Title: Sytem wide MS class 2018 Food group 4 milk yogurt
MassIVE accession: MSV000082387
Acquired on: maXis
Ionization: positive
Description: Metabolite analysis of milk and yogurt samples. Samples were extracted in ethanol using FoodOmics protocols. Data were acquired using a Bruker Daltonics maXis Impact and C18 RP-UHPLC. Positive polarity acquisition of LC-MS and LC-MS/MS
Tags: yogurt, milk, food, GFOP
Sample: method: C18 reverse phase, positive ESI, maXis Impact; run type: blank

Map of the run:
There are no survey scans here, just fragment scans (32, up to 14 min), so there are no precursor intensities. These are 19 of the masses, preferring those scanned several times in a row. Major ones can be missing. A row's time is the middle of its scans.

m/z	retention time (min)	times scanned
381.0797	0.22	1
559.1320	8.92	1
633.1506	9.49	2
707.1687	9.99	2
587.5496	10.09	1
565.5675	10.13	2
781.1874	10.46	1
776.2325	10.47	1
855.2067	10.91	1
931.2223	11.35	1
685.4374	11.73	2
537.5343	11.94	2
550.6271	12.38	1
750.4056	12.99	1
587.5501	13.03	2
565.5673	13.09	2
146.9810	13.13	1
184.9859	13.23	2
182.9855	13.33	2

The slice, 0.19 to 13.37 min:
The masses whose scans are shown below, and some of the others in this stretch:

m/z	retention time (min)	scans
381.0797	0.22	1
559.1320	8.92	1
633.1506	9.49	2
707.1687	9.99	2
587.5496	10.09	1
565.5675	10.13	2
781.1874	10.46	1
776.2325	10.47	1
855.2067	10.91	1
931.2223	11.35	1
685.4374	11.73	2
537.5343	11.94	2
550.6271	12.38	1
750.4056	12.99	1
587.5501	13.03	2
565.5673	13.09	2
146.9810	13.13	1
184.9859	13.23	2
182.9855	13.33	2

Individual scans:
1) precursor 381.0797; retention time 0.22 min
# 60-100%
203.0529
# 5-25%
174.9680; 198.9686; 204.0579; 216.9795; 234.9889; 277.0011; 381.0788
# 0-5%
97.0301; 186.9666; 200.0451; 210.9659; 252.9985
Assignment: Tentative composition C15H18NaO10+. This scan alone may not settle the call.
Assigned peaks:
  203.0529 = C6H12NaO6+ (loss of C9H6O4)
  381.0788 = C15H18NaO10+ (precursor)

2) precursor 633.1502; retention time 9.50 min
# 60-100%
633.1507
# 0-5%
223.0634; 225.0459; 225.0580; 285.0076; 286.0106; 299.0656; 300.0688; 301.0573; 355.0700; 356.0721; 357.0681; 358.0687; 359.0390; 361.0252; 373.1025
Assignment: Likely siloxane background ion.

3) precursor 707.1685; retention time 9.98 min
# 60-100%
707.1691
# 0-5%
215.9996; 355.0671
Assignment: Likely siloxane background ion. This scan alone may not settle the call.

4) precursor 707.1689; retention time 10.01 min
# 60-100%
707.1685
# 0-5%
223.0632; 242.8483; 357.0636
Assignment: Likely siloxane background ion. This scan alone may not settle the call.

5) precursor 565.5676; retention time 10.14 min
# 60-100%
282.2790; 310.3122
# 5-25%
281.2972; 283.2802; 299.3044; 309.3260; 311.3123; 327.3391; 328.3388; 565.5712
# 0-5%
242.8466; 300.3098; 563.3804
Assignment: Tentative composition C36H73N2O2+. The call may need more than this one scan.

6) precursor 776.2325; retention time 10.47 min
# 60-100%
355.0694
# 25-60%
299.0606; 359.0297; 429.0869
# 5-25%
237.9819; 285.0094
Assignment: Likely siloxane background ion.

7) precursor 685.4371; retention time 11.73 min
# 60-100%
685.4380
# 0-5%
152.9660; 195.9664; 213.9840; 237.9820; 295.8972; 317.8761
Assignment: The ion is C42H63NaO4P+. This ion alone may not settle the call.

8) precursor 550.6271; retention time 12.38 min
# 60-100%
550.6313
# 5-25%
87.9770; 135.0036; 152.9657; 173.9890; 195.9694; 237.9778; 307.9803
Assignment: Likely inorganic or metal-containing ion.

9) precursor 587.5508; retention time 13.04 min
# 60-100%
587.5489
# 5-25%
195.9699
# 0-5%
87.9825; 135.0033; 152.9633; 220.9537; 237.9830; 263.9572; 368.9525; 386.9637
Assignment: The ion is C36H72N2NaO2+. This ion alone may not settle the call.

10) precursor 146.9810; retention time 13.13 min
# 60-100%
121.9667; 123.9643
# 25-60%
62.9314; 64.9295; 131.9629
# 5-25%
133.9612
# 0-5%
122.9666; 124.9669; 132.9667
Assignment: Likely inorganic or metal-containing ion.

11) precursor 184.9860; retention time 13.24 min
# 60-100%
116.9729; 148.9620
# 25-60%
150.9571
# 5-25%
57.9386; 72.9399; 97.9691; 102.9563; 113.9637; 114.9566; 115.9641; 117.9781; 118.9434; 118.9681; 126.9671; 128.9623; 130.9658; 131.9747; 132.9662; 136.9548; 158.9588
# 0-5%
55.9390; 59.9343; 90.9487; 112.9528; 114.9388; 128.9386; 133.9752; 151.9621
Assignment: Likely inorganic or metal-containing ion.

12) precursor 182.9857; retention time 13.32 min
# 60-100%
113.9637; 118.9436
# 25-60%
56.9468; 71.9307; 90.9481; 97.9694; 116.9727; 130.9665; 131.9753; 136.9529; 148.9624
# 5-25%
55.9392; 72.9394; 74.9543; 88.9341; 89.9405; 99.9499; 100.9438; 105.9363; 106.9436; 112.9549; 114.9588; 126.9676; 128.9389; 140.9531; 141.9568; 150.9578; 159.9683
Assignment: Likely inorganic or metal-containing ion.

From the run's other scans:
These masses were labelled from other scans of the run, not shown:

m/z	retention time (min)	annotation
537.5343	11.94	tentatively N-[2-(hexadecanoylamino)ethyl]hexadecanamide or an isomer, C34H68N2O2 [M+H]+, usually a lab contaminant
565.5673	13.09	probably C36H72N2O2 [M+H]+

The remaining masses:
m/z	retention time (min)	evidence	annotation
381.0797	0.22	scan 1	tentatively C15H18NaO10+
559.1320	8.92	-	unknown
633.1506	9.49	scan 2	probably a siloxane background ion
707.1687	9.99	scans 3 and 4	probably a siloxane background ion
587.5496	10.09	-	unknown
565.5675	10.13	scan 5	tentatively C36H73N2O2+
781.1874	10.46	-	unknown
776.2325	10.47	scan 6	probably a siloxane background ion
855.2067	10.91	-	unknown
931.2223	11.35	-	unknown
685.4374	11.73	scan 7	probably C42H63NaO4P+
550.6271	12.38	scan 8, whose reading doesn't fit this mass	unknown
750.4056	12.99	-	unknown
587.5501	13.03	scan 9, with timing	probably [M+Na]+ of the molecule that gives 565.5673 (C36H72N2O2)
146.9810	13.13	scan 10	probably an inorganic or metal-containing ion
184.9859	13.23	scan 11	probably an inorganic or metal-containing ion
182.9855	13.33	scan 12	probably an inorganic or metal-containing ion

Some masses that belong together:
- At 13.09 min, 2 masses probably come from one molecule, C36H72N2O2: 565.5673 [M+H]+ and 587.5501 [M+Na]+.